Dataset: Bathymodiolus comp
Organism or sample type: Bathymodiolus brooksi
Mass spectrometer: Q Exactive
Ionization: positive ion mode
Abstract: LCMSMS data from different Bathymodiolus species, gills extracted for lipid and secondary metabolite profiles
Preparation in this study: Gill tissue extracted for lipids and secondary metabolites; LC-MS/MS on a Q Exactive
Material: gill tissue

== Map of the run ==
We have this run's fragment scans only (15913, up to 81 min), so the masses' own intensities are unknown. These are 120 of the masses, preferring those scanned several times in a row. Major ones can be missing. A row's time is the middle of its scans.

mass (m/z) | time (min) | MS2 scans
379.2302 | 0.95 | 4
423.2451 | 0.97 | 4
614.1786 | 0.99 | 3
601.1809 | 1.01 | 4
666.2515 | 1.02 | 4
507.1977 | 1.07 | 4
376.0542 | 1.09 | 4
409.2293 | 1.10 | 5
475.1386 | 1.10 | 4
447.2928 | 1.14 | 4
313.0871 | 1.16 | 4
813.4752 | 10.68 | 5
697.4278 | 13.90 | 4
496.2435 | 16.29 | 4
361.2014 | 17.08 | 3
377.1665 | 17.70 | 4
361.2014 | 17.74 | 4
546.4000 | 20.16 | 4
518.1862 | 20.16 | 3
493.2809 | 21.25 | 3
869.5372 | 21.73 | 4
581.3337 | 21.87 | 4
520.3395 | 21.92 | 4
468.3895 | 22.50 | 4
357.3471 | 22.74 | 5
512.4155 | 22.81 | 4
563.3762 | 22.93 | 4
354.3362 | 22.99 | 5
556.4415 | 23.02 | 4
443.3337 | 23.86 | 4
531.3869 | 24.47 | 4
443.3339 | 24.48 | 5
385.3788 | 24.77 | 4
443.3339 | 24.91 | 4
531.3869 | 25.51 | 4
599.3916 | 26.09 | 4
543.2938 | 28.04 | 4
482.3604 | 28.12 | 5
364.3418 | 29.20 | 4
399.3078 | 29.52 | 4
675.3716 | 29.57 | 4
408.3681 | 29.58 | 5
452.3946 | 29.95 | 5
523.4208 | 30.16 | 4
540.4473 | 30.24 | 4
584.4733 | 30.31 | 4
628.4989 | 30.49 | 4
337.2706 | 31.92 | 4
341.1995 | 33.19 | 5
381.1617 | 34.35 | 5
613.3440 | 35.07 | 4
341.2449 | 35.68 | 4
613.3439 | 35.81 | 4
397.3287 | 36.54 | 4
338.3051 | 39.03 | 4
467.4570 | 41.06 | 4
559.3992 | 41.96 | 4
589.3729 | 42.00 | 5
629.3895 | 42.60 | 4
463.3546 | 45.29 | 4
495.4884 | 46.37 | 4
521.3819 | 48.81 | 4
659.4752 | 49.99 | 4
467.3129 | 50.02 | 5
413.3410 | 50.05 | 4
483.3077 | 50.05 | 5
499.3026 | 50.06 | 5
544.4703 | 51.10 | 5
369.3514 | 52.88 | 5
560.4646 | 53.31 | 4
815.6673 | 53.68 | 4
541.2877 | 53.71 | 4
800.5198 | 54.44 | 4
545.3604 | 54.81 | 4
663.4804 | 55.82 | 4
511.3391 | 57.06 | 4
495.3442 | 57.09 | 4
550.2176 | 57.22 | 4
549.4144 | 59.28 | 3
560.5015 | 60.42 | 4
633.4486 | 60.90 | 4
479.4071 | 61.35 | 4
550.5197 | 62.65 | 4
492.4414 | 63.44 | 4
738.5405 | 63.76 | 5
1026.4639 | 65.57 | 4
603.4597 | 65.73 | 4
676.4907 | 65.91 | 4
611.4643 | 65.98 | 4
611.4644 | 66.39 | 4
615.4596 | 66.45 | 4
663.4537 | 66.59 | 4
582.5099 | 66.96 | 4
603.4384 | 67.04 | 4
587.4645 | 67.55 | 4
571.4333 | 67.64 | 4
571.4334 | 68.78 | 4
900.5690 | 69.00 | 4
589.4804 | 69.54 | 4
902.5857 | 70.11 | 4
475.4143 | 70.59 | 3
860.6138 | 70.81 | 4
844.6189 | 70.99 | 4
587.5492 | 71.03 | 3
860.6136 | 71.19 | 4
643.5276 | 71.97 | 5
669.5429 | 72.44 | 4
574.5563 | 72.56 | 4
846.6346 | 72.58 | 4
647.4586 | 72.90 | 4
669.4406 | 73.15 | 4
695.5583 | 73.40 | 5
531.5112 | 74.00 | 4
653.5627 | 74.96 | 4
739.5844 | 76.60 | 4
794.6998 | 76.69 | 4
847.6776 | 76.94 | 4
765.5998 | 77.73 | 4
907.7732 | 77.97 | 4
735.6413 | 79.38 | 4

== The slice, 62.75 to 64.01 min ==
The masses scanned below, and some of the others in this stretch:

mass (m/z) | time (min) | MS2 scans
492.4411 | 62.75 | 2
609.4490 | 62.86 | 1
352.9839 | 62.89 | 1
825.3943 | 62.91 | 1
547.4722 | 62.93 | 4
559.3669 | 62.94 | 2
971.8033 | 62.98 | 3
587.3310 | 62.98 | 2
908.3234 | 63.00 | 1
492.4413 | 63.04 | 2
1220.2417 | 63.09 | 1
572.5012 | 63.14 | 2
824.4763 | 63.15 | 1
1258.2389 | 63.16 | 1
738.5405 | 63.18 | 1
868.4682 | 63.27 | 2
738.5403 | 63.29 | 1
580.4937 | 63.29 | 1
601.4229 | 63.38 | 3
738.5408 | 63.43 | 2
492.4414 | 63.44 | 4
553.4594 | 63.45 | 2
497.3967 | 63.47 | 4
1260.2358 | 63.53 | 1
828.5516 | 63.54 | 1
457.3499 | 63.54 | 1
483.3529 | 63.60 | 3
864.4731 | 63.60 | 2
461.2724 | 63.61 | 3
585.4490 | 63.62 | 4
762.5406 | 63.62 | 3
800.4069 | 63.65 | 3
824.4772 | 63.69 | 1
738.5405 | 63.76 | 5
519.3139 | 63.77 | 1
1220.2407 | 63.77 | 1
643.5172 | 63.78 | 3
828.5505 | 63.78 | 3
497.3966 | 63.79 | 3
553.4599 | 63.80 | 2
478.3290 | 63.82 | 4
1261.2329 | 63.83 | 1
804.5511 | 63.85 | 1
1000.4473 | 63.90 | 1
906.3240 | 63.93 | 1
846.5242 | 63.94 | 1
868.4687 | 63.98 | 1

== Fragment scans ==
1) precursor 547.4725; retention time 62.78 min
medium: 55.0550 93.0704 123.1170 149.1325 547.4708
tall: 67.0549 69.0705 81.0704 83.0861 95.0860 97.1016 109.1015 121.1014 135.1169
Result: Ion formula C35H63O4+; adduct and structure open. (p = 0.99) Likely class: Glycerolipids.

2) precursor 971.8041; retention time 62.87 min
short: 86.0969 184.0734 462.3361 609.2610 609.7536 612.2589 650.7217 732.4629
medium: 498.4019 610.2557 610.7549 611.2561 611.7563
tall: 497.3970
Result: C62H108NaO6+; most likely C31H54O3 as [2M+Na]+. No structure assigned. (p = 0.90) Likely class: Fatty Acyls. This ion alone may not settle the call.

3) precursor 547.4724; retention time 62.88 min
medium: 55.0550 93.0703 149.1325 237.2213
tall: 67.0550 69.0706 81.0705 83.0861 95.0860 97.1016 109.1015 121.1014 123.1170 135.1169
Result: C35H63O4+; most likely C35H64O5 as [M+H-H2O]+. No structure assigned. (p = 0.95)

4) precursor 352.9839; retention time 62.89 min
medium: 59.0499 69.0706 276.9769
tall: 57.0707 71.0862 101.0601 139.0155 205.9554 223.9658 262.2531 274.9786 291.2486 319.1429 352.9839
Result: Fragments with one fitting formula: 101.0601 C5H9O2+, 71.0862 C5H11+. No formula scored well. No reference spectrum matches.

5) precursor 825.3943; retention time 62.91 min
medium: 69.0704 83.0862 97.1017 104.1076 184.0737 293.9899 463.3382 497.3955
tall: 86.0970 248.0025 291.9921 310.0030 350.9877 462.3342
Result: Fragments with one fitting formula: 104.1076 C5H14NO+, 97.1017 C7H13+, 86.0970 C5H12N+, 83.0862 C6H11+, 69.0704 C5H9+. Commonly read as 104.1076 (choline), though other structures fit. No formula scored well. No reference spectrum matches.

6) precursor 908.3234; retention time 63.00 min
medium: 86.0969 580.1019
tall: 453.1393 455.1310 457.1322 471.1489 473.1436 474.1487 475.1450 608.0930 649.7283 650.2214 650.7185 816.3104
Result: Fragments with one fitting formula: 86.0969 C5H12N+. No formula scored well. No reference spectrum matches.

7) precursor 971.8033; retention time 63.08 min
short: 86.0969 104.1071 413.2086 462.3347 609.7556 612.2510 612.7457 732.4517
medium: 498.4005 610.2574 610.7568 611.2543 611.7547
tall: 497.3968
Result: Tentatively octadecyl 3-(3-tert-butyl-4-hydroxyphenyl)propanoate, CCCCCCCCCCCCCCCCCCOC(=O)CCc1ccc(O)c(C(C)(C)C)c1 or a related isomer (C31H54O3, [2M+Na]+). (p = 0.64) Likely class: Fatty Acyls. This ion alone may not settle the call.

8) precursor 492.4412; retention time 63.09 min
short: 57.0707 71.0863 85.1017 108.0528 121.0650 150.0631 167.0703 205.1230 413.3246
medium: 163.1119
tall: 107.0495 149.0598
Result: Comes out with scan 7, and the two masses fit one molecule, C31H54O3, as [2M+Na]+ there and [M+NH4]+ here. Tentatively octadecyl 3-(3-tert-butyl-4-hydroxyphenyl)propanoate, CCCCCCCCCCCCCCCCCCOC(=O)CCc1ccc(O)c(C(C)(C)C)c1 or a related isomer (C31H54O3, [M+NH4]+). (p = 0.69) Likely class: Fatty Acyls.

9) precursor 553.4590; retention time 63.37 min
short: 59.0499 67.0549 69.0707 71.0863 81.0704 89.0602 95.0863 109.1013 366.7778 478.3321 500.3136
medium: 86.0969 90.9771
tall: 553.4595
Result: Fragments with one fitting formula: 95.0863 C7H11+, 89.0602 C4H9O2+, 86.0969 C5H12N+, 81.0704 C6H9+, 67.0549 C5H7+. Commonly read as 89.0602 (polyethylene glycol unit), 86.0969 (leucine or isoleucine immonium), though other structures fit. No formula scored well. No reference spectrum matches.

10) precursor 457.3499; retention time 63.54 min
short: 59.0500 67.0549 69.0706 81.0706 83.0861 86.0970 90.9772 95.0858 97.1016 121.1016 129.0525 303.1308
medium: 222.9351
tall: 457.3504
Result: Fragments with one fitting formula: 121.1016 C9H13+, 97.1016 C7H13+, 95.0858 C7H11+, 83.0861 C6H11+, 81.0706 C6H9+. No formula scored well. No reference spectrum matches.

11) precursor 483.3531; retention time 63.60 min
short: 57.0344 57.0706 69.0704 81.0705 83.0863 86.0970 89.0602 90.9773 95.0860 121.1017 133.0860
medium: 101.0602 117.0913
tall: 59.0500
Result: [M+H]+ of C24H50O9; probably PPG (8), CC(O)COC(C)COC(C)COC(C)COC(C)COC(C)COC(C)COC(C)CO or a near isomer. (p = 0.85). Likely class: Organooxygen compounds.
Structure candidates for C24H50O9 [M+H]+, most likely first: PPG (8), CC(O)COC(C)COC(C)COC(C)COC(C)COC(C)COC(C)COC(C)CO, p=0.13; CC(O)COC(C)COC(C)COC(C)COCC(C)OCC(C)OCC(C)OCC(C)O, p=0.08; not listed, p=0.79

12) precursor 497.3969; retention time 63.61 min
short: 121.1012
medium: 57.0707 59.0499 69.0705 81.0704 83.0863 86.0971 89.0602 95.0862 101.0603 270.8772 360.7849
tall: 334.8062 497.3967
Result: Fragments with one fitting formula: 101.0603 C5H9O2+, 89.0602 C4H9O2+, 86.0971 C5H12N+, 81.0704 C6H9+, 69.0705 C5H9+. Commonly read as 89.0602 (polyethylene glycol unit), though other structures fit. No formula scored well. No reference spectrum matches.

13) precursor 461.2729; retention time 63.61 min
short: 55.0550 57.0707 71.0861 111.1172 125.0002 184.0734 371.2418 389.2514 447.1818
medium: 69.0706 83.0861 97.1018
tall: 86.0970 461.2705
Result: Fragments with one fitting formula: 111.1172 C8H15+, 97.1018 C7H13+, 86.0970 C5H12N+, 83.0861 C6H11+, 71.0861 C5H11+. No formula scored well. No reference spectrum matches.

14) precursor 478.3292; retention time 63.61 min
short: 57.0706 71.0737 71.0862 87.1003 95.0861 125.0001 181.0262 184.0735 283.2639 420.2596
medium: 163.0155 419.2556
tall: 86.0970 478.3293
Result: Tentatively the lipid LPC 16:0 (C24H50NO7P, [M+H-H2O]+). (p = 0.57)

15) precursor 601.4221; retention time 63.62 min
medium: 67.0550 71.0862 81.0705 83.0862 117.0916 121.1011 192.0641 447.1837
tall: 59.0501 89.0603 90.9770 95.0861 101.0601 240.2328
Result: Best ion formula, uncertain: C33H62O7P+. This ion alone may not settle the call. (p = 0.50)

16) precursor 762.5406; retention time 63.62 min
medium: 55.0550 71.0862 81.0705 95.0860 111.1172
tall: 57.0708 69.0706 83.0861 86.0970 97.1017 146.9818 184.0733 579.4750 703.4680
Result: Precursor loses C3H9N to 703.4680. C42H78NNaO7P+; most likely C42H78NO7P as [M+Na]+. No structure assigned. (p = 0.83) Likely class: Glycerophospholipids.

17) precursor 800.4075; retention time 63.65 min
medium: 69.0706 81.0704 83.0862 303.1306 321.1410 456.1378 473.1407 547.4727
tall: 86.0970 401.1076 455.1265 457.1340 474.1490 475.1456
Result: Fragments with one fitting formula: 86.0970 C5H12N+, 83.0862 C6H11+, 81.0704 C6H9+. No formula scored well. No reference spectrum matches.

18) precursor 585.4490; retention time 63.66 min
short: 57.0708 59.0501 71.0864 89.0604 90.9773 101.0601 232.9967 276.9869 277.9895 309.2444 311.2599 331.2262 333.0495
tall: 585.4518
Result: Ion formula C35H62NaO5+; adduct and structure open. (p = 0.97) Likely class: Glycerolipids.

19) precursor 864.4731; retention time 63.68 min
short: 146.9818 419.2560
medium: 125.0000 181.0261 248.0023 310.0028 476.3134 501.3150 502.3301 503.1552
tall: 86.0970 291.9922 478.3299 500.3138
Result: Fragments with one fitting formula: 86.0970 C5H12N+. No formula scored well. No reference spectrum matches.

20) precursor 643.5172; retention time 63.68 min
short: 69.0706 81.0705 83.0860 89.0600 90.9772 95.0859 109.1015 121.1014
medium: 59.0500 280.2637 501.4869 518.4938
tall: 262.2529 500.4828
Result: Tentatively CCCCCCCCCC=CCCC=CC(O)C(COP(=O)(O)CCN)NC(=O)CCCCCCCCCCCCCCC or a related isomer (C36H71N2O5P, [M+H]+). (p = 0.52). Likely class: Sphingolipids.
Structure candidates for C36H71N2O5P [M+H]+, most likely first: CCCCCCCCCC=CCCC=CC(O)C(COP(=O)(O)CCN)NC(=O)CCCCCCCCCCCCCCC, p=0.28; not listed, p=0.72

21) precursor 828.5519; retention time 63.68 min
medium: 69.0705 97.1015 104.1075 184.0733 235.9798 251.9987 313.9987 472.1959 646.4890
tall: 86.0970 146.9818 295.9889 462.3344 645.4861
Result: Probably PC 38:6, C46H80NO8P, as [M+Na]+. (p = 0.79)

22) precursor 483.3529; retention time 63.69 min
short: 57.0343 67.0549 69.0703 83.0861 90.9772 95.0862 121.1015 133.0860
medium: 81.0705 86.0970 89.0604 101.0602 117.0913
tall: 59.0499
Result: Fragments with one fitting formula: 117.0913 C6H13O2+, 101.0602 C5H9O2+, 89.0604 C4H9O2+, 86.0970 C5H12N+, 81.0705 C6H9+. Commonly read as 86.0970 (leucine or isoleucine immonium), though other structures fit. No formula scored well. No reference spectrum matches.

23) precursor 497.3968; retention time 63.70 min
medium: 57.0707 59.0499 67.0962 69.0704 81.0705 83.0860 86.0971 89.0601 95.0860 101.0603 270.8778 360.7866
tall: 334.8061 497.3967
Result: Fragments with one fitting formula: 101.0603 C5H9O2+, 95.0860 C7H11+, 89.0601 C4H9O2+, 86.0971 C5H12N+, 81.0705 C6H9+. Commonly read as 89.0601 (polyethylene glycol unit), though other structures fit. No formula scored well. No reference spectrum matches.

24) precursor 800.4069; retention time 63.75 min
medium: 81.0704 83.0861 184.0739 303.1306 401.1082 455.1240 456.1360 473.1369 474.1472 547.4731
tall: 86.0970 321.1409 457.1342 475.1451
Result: Fragments with one fitting formula: 86.0970 C5H12N+, 83.0861 C6H11+, 81.0704 C6H9+. No formula scored well. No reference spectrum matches.

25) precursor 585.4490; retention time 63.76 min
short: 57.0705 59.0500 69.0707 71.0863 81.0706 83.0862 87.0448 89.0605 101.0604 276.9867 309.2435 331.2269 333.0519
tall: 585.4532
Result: Ion formula C35H62NaO5+; adduct and structure open. (p = 0.97) Likely class: Glycerolipids.

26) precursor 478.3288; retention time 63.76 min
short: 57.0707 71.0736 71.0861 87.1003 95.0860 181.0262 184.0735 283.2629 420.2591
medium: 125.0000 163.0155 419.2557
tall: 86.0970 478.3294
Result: Precursor loses C3H9N to 419.2557. Tentatively the lipid LPC 16:0 (C24H50NO7P, [M+H-H2O]+). (p = 0.57)

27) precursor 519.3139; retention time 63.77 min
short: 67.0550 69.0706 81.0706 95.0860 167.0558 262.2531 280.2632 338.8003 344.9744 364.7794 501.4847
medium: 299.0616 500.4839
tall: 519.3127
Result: Fragments with one fitting formula: 95.0860 C7H11+, 81.0706 C6H9+. No formula scored well. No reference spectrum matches.

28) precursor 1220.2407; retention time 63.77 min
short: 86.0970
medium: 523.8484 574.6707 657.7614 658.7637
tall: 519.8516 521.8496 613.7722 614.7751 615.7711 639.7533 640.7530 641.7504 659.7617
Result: Fragments with one fitting formula: 86.0970 C5H12N+. No formula scored well. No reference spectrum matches.

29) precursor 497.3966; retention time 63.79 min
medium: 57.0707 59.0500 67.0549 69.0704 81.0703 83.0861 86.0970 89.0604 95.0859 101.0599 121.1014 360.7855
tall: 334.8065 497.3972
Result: Fragments with one fitting formula: 95.0859 C7H11+, 86.0970 C5H12N+, 83.0861 C6H11+, 81.0703 C6H9+, 69.0704 C5H9+. No formula scored well. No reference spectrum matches.

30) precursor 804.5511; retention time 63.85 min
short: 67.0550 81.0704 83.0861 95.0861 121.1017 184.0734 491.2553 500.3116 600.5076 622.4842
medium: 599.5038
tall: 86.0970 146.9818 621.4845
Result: Best ion formula, uncertain: C44H80NNaO8P+. (p = 0.62) Likely class: Glycerophospholipids.

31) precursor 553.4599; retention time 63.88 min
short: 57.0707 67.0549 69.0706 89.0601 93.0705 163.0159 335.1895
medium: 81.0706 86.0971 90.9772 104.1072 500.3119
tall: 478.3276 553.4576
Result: Fragments with one fitting formula: 104.1072 C5H14NO+, 93.0705 C7H9+, 89.0601 C4H9O2+, 86.0971 C5H12N+, 81.0706 C6H9+. Commonly read as 104.1072 (choline), 89.0601 (polyethylene glycol unit), though other structures fit. No formula scored well. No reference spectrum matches.

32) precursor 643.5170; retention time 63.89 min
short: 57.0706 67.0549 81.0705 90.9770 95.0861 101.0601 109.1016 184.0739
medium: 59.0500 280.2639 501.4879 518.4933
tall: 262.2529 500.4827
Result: Tentatively CCCCCCCCCC=CCCC=CC(O)C(COP(=O)(O)CCN)NC(=O)CCCCCCCCCCCCCCC or a related isomer (C36H71N2O5P, [M+H]+). (p = 0.52). Likely class: Sphingolipids.
Structure candidates for C36H71N2O5P [M+H]+, most likely first: CCCCCCCCCC=CCCC=CC(O)C(COP(=O)(O)CCN)NC(=O)CCCCCCCCCCCCCCC, p=0.28; not listed, p=0.72

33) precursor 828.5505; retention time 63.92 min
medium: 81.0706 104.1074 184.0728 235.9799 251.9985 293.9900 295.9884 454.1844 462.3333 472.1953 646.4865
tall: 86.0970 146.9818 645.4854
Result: Probably PC 38:6, C46H80NO8P, as [M+Na]+. (p = 0.79)

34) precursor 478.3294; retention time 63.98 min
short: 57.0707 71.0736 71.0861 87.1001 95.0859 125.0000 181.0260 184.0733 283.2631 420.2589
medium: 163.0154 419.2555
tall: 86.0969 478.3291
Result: Tentatively the lipid LPC 16:0 (C24H50NO7P, [M+H-H2O]+). (p = 0.57)

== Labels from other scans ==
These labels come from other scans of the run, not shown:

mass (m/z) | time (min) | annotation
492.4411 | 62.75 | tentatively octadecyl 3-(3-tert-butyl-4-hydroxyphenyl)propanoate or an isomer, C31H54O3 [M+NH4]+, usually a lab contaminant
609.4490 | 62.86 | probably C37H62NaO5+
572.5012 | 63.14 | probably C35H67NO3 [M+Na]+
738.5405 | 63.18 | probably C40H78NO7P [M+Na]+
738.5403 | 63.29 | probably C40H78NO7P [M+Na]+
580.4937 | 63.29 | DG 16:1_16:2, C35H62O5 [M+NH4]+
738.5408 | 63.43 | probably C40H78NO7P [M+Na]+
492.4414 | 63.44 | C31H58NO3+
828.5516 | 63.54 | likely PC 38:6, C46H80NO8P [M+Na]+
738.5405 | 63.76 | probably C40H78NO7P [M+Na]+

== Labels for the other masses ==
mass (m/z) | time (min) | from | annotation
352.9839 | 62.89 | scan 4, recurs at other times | no label (perhaps background, or a peak's tail)
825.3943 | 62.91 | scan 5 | no label
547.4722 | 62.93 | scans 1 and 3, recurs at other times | probably C35H64O5 [M+H-H2O]+ (perhaps background, or a peak's tail)
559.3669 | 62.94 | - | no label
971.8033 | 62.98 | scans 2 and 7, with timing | probably [2M+Na]+ of the molecule that gives 492.4413 (C31H54O3), usually a lab contaminant
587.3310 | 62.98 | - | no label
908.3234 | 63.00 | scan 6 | no label
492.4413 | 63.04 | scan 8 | tentatively octadecyl 3-(3-tert-butyl-4-hydroxyphenyl)propanoate or an isomer, C31H54O3 [M+NH4]+, usually a lab contaminant
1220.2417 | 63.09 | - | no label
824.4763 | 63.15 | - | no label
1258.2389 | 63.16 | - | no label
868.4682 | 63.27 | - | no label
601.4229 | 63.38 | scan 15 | tentatively C33H62O7P+
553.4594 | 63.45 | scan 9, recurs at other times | no label (perhaps background, or a peak's tail)
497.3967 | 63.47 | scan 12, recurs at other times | no label (perhaps background, or a peak's tail)
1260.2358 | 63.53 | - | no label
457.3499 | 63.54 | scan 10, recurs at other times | no label (perhaps background, or a peak's tail)
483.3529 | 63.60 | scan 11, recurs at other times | likely PPG (8) or an isomer, C24H50O9 [M+H]+, usually a lab contaminant (perhaps background, or a peak's tail)
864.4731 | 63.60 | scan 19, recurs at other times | no label (perhaps background, or a peak's tail)
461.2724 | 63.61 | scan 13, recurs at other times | no label (perhaps background, or a peak's tail)
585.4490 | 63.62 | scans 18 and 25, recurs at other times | C35H62NaO5+ (perhaps background, or a peak's tail)
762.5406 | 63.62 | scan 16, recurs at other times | probably C42H78NO7P [M+Na]+ (perhaps background, or a peak's tail)
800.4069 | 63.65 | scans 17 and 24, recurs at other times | no label (perhaps background, or a peak's tail)
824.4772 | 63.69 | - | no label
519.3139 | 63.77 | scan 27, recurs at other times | no label (perhaps background, or a peak's tail)
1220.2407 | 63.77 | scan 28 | no label
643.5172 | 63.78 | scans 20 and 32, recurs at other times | tentatively CCCCCCCCCC=CCCC=CC(O)C(COP(=O)(O)CCN)NC(=O)CCCCCCCCCCCCCCC or an isomer, C36H71N2O5P [M+H]+ (perhaps background, or a peak's tail)
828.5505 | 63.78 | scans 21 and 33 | likely PC 38:6, C46H80NO8P [M+Na]+
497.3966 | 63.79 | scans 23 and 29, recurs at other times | no label (perhaps background, or a peak's tail)
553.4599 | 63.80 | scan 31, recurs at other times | no label (perhaps background, or a peak's tail)
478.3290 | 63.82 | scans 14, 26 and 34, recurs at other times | tentatively LPC 16:0, C24H50NO7P [M+H-H2O]+ (perhaps background, or a peak's tail)
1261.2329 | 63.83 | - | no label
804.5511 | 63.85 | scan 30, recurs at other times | tentatively C44H80NNaO8P+ (perhaps background, or a peak's tail)
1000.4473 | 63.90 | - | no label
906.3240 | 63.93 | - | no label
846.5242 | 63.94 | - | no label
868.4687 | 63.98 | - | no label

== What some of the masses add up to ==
- At 63.04 min, 2 masses probably come from one molecule, tentatively octadecyl 3-(3-tert-butyl-4-hydroxyphenyl)propanoate or an isomer (C31H54O3), usually a lab contaminant: 492.4413 [M+NH4]+ and 971.8033 [2M+Na]+.